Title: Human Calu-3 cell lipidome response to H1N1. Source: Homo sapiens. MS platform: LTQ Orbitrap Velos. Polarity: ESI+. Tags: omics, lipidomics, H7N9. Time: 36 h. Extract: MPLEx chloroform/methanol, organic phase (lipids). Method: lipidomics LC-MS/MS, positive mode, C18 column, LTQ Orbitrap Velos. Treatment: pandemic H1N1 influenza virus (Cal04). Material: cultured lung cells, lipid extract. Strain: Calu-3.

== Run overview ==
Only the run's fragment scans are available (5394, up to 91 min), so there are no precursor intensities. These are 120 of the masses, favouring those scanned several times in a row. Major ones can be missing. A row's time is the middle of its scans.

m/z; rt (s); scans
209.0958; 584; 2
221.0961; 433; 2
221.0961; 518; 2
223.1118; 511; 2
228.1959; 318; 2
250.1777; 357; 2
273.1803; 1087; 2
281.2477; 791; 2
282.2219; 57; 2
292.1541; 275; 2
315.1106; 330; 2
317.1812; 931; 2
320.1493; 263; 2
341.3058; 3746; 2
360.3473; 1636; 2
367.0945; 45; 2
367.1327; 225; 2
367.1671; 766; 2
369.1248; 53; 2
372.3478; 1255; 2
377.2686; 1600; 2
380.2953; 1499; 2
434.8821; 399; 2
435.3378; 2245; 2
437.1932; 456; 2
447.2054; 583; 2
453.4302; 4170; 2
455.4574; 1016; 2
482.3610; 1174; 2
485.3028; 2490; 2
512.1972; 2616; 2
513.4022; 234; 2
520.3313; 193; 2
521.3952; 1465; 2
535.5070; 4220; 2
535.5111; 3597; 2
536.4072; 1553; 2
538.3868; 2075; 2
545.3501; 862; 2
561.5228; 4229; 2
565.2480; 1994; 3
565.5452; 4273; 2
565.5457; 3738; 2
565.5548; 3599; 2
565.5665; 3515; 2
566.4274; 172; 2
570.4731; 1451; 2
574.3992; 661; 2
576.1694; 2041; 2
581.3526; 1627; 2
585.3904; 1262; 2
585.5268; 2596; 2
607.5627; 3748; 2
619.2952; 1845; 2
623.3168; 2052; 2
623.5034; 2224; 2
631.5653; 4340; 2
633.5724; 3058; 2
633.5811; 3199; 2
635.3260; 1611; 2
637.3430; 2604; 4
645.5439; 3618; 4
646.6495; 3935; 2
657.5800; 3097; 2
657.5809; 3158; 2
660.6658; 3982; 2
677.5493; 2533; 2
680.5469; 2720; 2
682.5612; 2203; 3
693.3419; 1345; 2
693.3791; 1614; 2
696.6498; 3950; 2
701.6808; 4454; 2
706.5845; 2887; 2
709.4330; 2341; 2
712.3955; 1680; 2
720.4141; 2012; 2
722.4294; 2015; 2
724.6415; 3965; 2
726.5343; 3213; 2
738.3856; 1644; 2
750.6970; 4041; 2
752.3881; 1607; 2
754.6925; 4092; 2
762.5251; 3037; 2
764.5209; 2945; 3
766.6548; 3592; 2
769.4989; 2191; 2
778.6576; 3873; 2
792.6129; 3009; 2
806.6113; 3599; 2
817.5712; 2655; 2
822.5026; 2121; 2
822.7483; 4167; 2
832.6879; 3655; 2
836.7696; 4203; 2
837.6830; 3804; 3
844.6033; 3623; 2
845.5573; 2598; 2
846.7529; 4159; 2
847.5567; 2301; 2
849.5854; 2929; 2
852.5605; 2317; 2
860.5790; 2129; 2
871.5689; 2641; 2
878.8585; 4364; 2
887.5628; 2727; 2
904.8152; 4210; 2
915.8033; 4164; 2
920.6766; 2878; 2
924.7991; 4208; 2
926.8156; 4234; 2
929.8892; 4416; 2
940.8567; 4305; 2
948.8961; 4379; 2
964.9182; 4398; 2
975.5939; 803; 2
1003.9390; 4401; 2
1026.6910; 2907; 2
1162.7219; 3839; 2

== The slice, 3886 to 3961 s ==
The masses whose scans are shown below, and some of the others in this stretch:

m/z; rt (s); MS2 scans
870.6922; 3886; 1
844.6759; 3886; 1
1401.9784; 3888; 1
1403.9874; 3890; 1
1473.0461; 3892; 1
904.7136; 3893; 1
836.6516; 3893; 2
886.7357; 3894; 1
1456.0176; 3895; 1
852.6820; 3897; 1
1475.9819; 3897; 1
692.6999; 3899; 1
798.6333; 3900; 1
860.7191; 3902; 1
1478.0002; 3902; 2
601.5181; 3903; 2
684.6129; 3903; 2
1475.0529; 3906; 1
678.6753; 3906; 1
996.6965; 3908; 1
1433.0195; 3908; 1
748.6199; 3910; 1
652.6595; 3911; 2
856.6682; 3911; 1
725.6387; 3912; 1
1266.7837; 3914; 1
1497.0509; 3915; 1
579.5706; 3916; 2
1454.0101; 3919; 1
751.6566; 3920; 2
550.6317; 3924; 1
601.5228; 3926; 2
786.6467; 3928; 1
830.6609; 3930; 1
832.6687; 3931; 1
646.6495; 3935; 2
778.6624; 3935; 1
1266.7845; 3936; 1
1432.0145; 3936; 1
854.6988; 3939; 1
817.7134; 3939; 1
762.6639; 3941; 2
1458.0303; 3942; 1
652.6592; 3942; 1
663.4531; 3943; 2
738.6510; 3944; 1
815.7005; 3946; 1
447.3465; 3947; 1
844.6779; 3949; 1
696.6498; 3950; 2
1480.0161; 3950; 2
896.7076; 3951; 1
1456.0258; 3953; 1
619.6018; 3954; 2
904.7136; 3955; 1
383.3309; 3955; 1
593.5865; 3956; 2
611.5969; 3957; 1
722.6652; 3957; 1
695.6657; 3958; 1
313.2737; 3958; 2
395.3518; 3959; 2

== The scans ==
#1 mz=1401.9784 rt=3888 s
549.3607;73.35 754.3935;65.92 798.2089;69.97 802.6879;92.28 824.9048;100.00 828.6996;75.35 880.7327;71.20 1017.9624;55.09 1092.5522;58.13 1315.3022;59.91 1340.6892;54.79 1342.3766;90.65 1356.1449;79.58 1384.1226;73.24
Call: Best ion formula, uncertain: C77H143O17P2+. Another ion of the same compound would help confirm this. Some main peaks are unassigned, so the spectrum may be mixed.

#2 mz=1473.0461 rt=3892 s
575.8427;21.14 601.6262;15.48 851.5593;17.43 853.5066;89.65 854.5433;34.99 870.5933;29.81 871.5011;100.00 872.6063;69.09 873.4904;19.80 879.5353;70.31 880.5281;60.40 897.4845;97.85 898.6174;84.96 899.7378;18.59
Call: Best ion formula, uncertain: C81H152NO17P2+. Another ion of the same compound would help confirm this. Some main peaks are unassigned, so the spectrum may be mixed.

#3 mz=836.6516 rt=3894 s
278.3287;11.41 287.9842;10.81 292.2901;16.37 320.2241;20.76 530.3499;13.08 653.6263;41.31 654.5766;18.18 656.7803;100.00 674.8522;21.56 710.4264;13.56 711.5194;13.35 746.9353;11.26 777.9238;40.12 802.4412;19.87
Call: Ion formula C49H91NO7P+; adduct and structure open. A better scan would help confirm this.

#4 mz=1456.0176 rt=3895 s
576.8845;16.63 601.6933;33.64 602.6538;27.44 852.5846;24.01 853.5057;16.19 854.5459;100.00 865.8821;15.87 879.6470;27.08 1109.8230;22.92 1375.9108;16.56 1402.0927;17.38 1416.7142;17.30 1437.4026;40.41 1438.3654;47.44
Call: Best ion formula, uncertain: C81H149O17P2+. Another ion of the same compound would help confirm this. Some main peaks are unassigned, so the spectrum may be mixed.

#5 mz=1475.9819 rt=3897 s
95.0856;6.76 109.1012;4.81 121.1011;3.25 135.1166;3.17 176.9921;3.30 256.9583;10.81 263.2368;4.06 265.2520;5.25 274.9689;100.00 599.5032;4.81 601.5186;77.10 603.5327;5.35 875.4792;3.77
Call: Best ion formula, uncertain: C81H146NaO17P2+. Likely class: Glycerophospholipids.
Peak formulas, by exact mass: 274.9689: C3H10NaO9P2+; 265.2520: C18H33O+; 263.2368: C18H31O+; 256.9583: C3H8NaO8P2+; 109.1012: C8H13+; 95.0856: C7H11+

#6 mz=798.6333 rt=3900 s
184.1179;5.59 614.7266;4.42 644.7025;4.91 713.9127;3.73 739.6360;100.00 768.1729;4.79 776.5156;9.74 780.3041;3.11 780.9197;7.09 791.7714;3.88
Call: Best ion formula, uncertain: C46H89NO7P+. A better scan would help confirm this.
Peak formulas, by exact mass: 739.6360: C45H88O5P+ (CHNO2 lost)

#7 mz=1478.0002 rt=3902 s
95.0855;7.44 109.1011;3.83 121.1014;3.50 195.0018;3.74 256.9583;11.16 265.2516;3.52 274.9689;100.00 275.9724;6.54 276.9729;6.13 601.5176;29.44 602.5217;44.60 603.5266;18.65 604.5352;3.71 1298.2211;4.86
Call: Tentatively the lipid CL 72:5 (C81H148O17P2, [M+Na]+).
Peak formulas, by exact mass: 274.9689: C3H10NaO9P2+; 256.9583: C3H8NaO8P2+; 95.0855: C7H11+

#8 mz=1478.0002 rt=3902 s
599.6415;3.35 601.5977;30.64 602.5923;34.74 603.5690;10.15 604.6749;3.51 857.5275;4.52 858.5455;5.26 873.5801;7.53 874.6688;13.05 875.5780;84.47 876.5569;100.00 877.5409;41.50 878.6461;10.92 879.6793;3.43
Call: Best ion formula, uncertain: C81H148NaO17P2+. A better scan would help confirm this. Some main peaks are unassigned, so the spectrum may be mixed.

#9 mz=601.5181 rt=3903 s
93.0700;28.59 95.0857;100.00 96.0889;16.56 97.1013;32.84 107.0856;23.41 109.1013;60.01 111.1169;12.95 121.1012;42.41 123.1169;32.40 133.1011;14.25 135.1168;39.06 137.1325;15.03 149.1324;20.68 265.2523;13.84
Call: Likely formula C39H70O5 ([M+H-H2O]+, ion C39H69O4+).
Peak formulas, by exact mass: 265.2523: C18H33O+; 149.1324: C11H17+; 137.1325: C10H17+; 135.1168: C10H15+; 133.1011: C10H13+; 123.1169: C9H15+; 121.1012: C9H13+; 111.1169: C8H15+; 109.1013: C8H13+; 107.0856: C8H11+; 97.1013: C7H13+; 95.0857: C7H11+; 93.0700: C7H9+

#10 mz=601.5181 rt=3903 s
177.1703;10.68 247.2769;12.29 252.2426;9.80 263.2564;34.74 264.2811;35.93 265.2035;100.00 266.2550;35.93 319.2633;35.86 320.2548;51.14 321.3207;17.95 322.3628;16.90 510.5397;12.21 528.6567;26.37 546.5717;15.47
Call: Best ion formula, uncertain: C39H69O4+. A better scan would help confirm this. Some main peaks are unassigned, so the spectrum may be mixed.

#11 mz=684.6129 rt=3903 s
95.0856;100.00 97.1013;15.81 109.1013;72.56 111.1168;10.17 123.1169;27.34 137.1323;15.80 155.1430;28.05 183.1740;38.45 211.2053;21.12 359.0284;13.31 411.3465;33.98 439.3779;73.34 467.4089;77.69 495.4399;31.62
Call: Lipid: TG 38:0 (C41H78O6, [M+NH4]+).
Peak formulas, by exact mass: 495.4399: C31H59O4+; 467.4089: C29H55O4+; 439.3779: C27H51O4+; 411.3465: C25H47O4+; 211.2053: C14H27O+; 183.1740: C12H23O+; 155.1430: C10H19O+; 137.1323: C10H17+; 123.1169: C9H15+; 111.1168: C8H15+; 109.1013: C8H13+; 97.1013: C7H13+; 95.0856: C7H11+

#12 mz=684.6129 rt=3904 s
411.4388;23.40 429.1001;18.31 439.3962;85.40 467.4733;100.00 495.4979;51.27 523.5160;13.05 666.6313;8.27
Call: Ion formula C41H82NO6+; adduct and structure open. A better scan would help confirm this.

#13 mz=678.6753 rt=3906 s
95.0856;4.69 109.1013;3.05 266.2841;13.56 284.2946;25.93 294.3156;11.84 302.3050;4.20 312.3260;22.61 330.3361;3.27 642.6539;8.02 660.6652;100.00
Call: Likely formula C44H87NO3 ([M+H]+, ion C44H88NO3+). Likely class: Sphingolipids.
Peak formulas, by exact mass: 660.6652: C44H86NO2+ (H2O lost); 642.6539: C44H84NO+ (2 H2O lost); 312.3260: C20H42NO+; 302.3050: C18H40NO2+; 294.3156: C20H40N+; 284.2946: C18H38NO+; 266.2841: C18H36N+; 95.0856: C7H11+

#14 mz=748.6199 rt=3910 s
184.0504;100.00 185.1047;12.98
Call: Likely the lipid PC O-34:0 (C42H86NO7P, [M+H]+).

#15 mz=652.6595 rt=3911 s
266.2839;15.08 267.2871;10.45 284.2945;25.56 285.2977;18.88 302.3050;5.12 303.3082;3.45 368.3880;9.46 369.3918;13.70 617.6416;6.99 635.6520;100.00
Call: Ion formula C42H86NO3+; adduct and structure open.

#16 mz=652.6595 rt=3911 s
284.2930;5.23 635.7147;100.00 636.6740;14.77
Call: Ion formula C42H86NO3+; adduct and structure open. A better scan would help confirm this. Some main peaks are unassigned, so the spectrum may be mixed.

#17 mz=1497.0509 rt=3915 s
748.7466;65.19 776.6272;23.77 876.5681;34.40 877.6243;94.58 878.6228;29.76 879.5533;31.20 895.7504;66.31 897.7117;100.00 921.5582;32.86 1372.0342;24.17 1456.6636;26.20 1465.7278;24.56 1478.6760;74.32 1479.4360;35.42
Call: Best ion formula, uncertain: C83H152NO17P2+. Some main peaks are unassigned, so the spectrum may be mixed.

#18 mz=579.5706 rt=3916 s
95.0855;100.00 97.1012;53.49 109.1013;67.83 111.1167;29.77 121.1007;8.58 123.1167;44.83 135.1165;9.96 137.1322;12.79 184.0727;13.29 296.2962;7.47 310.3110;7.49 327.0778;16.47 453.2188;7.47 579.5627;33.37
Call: Tentative formulas, best first: C38H75O3+ 0.70. If right, neutral C38H74O3, [M+H]+. Under C38H75O3+: fragments: 137.1322 C10H17+, 135.1165 C10H15+, 123.1167 C9H15+, 121.1007 C9H13+, 111.1167 C8H15+, 109.1013 C8H13+, 97.1012 C7H13+, 95.0855 C7H11+.

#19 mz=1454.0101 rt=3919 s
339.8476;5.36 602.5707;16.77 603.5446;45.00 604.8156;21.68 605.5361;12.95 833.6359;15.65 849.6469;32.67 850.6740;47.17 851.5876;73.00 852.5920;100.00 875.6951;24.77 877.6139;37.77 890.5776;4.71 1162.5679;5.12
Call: Best ion formula, uncertain: C81H147O17P2+. Another ion of the same compound would help confirm this. Some main peaks are unassigned, so the spectrum may be mixed.

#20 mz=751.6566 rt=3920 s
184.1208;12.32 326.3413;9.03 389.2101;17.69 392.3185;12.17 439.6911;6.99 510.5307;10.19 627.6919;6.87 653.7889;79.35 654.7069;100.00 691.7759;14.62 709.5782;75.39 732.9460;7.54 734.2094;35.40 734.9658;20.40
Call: Best ion formula, uncertain: C45H87N2O6+. Another ion of the same compound would help confirm this. Some main peaks are unassigned, so the spectrum may be mixed.

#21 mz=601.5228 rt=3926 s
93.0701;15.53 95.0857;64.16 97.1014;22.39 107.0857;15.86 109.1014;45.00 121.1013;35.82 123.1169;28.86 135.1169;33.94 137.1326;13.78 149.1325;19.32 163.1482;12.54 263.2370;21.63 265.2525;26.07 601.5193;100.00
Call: Likely formula C39H70O5 ([M+H-H2O]+, ion C39H69O4+).
Peak formulas, by exact mass: 601.5193: precursor; 265.2525: C18H33O+; 263.2370: C18H31O+; 163.1482: C12H19+; 149.1325: C11H17+; 137.1326: C10H17+; 135.1169: C10H15+; 123.1169: C9H15+; 121.1013: C9H13+; 109.1014: C8H13+; 107.0857: C8H11+; 97.1014: C7H13+; 95.0857: C7H11+; 93.0701: C7H9+

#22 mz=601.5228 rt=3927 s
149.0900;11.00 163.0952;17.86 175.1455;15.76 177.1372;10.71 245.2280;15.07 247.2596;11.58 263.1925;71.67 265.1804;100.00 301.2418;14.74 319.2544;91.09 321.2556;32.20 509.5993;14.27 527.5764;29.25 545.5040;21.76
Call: Best ion formula, uncertain: C39H69O4+. A better scan would help confirm this.

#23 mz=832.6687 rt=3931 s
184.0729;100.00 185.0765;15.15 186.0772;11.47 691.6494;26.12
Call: Best ion formula, uncertain: C47H93NO8P+. Likely class: Glycerophospholipids. What was isolated is the M+2 isotope of that ion.

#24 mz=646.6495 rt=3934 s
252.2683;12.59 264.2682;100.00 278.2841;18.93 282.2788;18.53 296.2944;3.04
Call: Fragments are those of a ceramide. Mass fits Cer 18:1;O2/25:0, C43H85NO3, as [M+H-H2O]+. Double-bond positions are not determined.
Peak formulas, by exact mass: 282.2788: C18H36NO+; 278.2841: C19H36N+; 264.2682: C18H34N+; 252.2683: C17H34N+

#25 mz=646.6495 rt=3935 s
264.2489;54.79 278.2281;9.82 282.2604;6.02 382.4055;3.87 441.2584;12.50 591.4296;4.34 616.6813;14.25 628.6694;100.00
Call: Ion formula C43H84NO2+; adduct and structure open. A better scan would help confirm this. Some main peaks are unassigned, so the spectrum may be mixed.

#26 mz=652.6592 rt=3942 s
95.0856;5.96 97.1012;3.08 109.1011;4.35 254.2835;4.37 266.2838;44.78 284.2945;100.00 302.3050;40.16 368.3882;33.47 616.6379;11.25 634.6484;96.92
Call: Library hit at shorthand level: Cer 42:0;O2 | C42H85NO3 | [M+H]+. Only the total of carbons and double bonds is known. Compound class: ceramide.
Peak formulas, by exact mass: 634.6484: C42H84NO2+ (H2O lost); 616.6379: C42H82NO+ (2 H2O lost); 368.3882: C24H50NO+; 302.3050: C18H40NO2+; 284.2945: C18H38NO+; 266.2838: C18H36N+; 254.2835: C17H36N+; 109.1011: C8H13+; 97.1012: C7H13+; 95.0856: C7H11+

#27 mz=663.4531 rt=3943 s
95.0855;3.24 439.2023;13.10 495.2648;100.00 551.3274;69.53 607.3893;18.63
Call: [M+H]+ of C42H63O4P, probably Tris(2,4-di-tert-butylphenyl)phosphate, CC(C)(C)c1ccc(OP(=O)(Oc2ccc(C(C)(C)C)cc2C(C)(C)C)Oc2ccc(C(C)(C)C)cc2C(C)(C)C)c(C(C)(C)C)c1. Likely class: Organic phosphoric acids and derivatives.
Possible structures for C42H63O4P [M+H]+ (probability): Tris(2,4-di-tert-butylphenyl)phosphate, CC(C)(C)c1ccc(OP(=O)(Oc2ccc(C(C)(C)C)cc2C(C)(C)C)Oc2ccc(C(C)(C)C)cc2C(C)(C)C)c(C(C)(C)C)c1 0.80; tris(3,5-ditert-butylphenyl) phosphate, CC(C)(C)c1cc(OP(=O)(Oc2cc(C(C)(C)C)cc(C(C)(C)C)c2)Oc2cc(C(C)(C)C)cc(C(C)(C)C)c2)cc(C(C)(C)C)c1 0.04; not listed 0.16
Peak formulas, by exact mass: 607.3893: C38H56O4P+ (C4H8 lost); 551.3274: C34H48O4P+; 495.2648: C30H40O4P+; 439.2023: C26H32O4P+

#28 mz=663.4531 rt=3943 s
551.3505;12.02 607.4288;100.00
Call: [M+H]+ of C42H63O4P, probably Tris(2,4-di-tert-butylphenyl)phosphate, CC(C)(C)c1ccc(OP(=O)(Oc2ccc(C(C)(C)C)cc2C(C)(C)C)Oc2ccc(C(C)(C)C)cc2C(C)(C)C)c(C(C)(C)C)c1. A better scan would help confirm this.
Possible structures for C42H63O4P [M+H]+ (probability): Tris(2,4-di-tert-butylphenyl)phosphate, CC(C)(C)c1ccc(OP(=O)(Oc2ccc(C(C)(C)C)cc2C(C)(C)C)Oc2ccc(C(C)(C)C)cc2C(C)(C)C)c(C(C)(C)C)c1 0.74; tris(3,5-ditert-butylphenyl) phosphate, CC(C)(C)c1cc(OP(=O)(Oc2cc(C(C)(C)C)cc(C(C)(C)C)c2)Oc2cc(C(C)(C)C)cc(C(C)(C)C)c2)cc(C(C)(C)C)c1 0.04; not listed 0.22
Peak formulas, by exact mass: 607.4288: C39H60O3P+ (C3H4O lost)

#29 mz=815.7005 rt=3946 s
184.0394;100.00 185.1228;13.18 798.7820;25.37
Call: Best ion formula, uncertain: C47H96N2O6P+. A better scan would help confirm this.

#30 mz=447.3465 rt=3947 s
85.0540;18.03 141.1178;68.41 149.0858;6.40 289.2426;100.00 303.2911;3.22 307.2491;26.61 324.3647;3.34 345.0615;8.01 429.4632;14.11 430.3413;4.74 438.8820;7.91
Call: Best ion formula, uncertain: C28H47O4+. A better scan would help confirm this. Some main peaks are unassigned, so the spectrum may be mixed.

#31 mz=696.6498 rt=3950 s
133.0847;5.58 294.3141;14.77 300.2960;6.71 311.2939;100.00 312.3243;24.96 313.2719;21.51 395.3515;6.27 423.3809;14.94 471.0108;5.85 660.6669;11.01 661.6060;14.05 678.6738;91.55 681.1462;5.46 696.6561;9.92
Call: Best ion formula, uncertain: C43H86NO5+. A better scan would help confirm this.
Peak formulas, by exact mass: 696.6561: precursor; 423.3809: C27H51O3+; 395.3515: C25H47O3+; 313.2719: C19H37O3+; 312.3243: C20H42NO+; 311.2939: C20H39O2+; 294.3141: C20H40N+

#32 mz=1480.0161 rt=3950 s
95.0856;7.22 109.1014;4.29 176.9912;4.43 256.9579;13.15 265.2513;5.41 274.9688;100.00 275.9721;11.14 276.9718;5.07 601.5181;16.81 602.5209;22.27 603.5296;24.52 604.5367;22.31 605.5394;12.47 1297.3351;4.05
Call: Likely formula C81H148O17P2 ([M+Na]+, ion C81H148NaO17P2+). What was isolated is the M+2 isotope of that ion.

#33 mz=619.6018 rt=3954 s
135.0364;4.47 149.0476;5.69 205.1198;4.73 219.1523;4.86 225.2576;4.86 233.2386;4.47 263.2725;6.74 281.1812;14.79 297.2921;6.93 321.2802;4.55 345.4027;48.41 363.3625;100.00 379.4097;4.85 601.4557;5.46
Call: Best ion formula, uncertain: C41H79O3+.
Peak formulas, by exact mass: 363.3625: C25H47O+; 321.2802: C21H37O2+; 263.2725: C19H35+; 225.2576: C16H33+

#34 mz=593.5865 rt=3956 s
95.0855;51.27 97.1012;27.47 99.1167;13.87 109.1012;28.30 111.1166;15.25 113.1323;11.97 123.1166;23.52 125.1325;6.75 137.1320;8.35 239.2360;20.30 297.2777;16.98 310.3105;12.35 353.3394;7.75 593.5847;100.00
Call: Tentative formulas, best first: C39H77O3+ 0.84. If right, neutral C39H76O3, [M+H]+. Under C39H77O3+: fragment formulas: 353.3394 C23H45O2+, 297.2777 C19H37O2+, 239.2360 C16H31O+, 137.1320 C10H17+, 125.1325 C9H17+, 123.1166 C9H15+, 113.1323 C8H17+, 111.1166 C8H15+, 109.1012 C8H13+, 99.1167 C7H15+, 97.1012 C7H13+, 95.0855 C7H11+.

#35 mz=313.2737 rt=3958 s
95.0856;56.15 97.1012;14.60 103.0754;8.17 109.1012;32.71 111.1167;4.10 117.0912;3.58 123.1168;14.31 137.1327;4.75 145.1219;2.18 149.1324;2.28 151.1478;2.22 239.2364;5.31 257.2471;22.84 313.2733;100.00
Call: Ion formula C19H37O3+; adduct and structure open. Likely class: Glycerolipids.
Peak formulas, by exact mass: 313.2733: precursor; 257.2471: C16H33O2+ (C3H4O lost); 239.2364: C16H31O+ (C3H6O2 lost); 149.1324: C11H17+; 137.1327: C10H17+; 123.1168: C9H15+; 117.0912: C6H13O2+; 111.1167: C8H15+; 109.1012: C8H13+; 103.0754: C5H11O2+; 97.1012: C7H13+; 95.0856: C7H11+

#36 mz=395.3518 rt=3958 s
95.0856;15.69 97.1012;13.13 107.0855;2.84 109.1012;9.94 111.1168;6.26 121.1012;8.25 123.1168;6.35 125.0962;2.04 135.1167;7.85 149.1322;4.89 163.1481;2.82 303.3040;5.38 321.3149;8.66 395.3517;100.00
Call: Tentatively the lipid MG 22:1 (C25H48O4, [M+H-H2O]+).
Peak formulas, by exact mass: 395.3517: precursor; 321.3149: C22H41O+ (C3H6O2 lost); 303.3040: C22H39+ (C3H8O3 lost); 163.1481: C12H19+; 149.1322: C11H17+; 135.1167: C10H15+; 125.0962: C8H13O+; 123.1168: C9H15+; 121.1012: C9H13+; 111.1168: C8H15+; 109.1012: C8H13+; 107.0855: C8H11+; 97.1012: C7H13+; 95.0856: C7H11+

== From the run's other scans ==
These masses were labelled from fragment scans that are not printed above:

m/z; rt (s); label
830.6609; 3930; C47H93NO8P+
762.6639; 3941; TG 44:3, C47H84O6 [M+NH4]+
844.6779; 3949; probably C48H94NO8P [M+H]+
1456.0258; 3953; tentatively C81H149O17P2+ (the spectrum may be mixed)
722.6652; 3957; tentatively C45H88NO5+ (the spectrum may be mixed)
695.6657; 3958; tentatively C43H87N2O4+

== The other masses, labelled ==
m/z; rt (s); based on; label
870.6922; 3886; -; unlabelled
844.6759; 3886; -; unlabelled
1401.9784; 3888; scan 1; tentatively C77H143O17P2+ (the spectrum may be mixed)
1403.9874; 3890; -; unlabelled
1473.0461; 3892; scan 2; tentatively C81H152NO17P2+ (the spectrum may be mixed)
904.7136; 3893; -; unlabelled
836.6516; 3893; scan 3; probably C49H91NO7P+
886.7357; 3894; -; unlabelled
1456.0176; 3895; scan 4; tentatively C81H149O17P2+ (the spectrum may be mixed)
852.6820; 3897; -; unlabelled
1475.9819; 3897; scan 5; tentatively C81H146NaO17P2+
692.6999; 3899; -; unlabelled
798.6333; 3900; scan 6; tentatively C46H89NO7P+
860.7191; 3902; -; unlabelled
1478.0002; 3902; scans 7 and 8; tentatively CL 72:5, C81H148O17P2 [M+Na]+
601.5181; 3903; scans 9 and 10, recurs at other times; probably C39H70O5 [M+H-H2O]+ (perhaps background, or a peak's tail)
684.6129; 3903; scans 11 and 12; TG 38:0, C41H78O6 [M+NH4]+
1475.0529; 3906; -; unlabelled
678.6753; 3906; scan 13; probably C44H87NO3 [M+H]+
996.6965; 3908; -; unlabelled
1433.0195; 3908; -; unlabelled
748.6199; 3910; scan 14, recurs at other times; likely PC O-34:0, C42H86NO7P [M+H]+ (perhaps background, or a peak's tail)
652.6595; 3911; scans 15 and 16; probably C42H86NO3+
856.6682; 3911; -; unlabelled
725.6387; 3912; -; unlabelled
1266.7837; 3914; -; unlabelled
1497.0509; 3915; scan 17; tentatively C83H152NO17P2+ (the spectrum may be mixed)
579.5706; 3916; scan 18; unlabelled
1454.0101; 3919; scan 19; tentatively C81H147O17P2+ (the spectrum may be mixed)
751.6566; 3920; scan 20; tentatively C45H87N2O6+ (the spectrum may be mixed)
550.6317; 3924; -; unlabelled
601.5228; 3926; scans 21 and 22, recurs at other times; probably C39H70O5 [M+H-H2O]+ (perhaps background, or a peak's tail)
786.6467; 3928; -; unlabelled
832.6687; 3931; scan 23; perhaps an isotope peak of C47H93NO8P+
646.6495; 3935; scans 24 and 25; Cer 18:1;O2/25:0, C43H85NO3 [M+H-H2O]+
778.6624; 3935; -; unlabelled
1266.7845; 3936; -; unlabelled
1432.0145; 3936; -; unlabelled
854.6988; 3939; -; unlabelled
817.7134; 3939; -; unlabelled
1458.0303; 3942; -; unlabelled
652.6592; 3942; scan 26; putatively Cer 42:0;O2, C42H85NO3 [M+H]+
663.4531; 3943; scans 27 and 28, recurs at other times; likely Tris(2,4-di-tert-butylphenyl)phosphate, C42H63O4P [M+H]+, usually a lab contaminant (perhaps background, or a peak's tail)
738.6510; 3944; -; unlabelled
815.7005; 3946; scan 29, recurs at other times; tentatively C47H96N2O6P+ (perhaps background, or a peak's tail)
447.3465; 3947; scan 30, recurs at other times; tentatively C28H47O4+ (the spectrum may be mixed) (perhaps background, or a peak's tail)
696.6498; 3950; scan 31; tentatively C43H86NO5+
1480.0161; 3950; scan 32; perhaps an isotope peak of C81H148NaO17P2+
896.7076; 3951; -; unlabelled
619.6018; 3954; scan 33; tentatively C41H79O3+
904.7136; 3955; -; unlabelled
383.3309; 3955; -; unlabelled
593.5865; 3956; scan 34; unlabelled
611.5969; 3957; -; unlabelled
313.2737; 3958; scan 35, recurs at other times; C19H37O3+ (perhaps background, or a peak's tail)
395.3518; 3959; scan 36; tentatively MG 22:1, C25H48O4 [M+H-H2O]+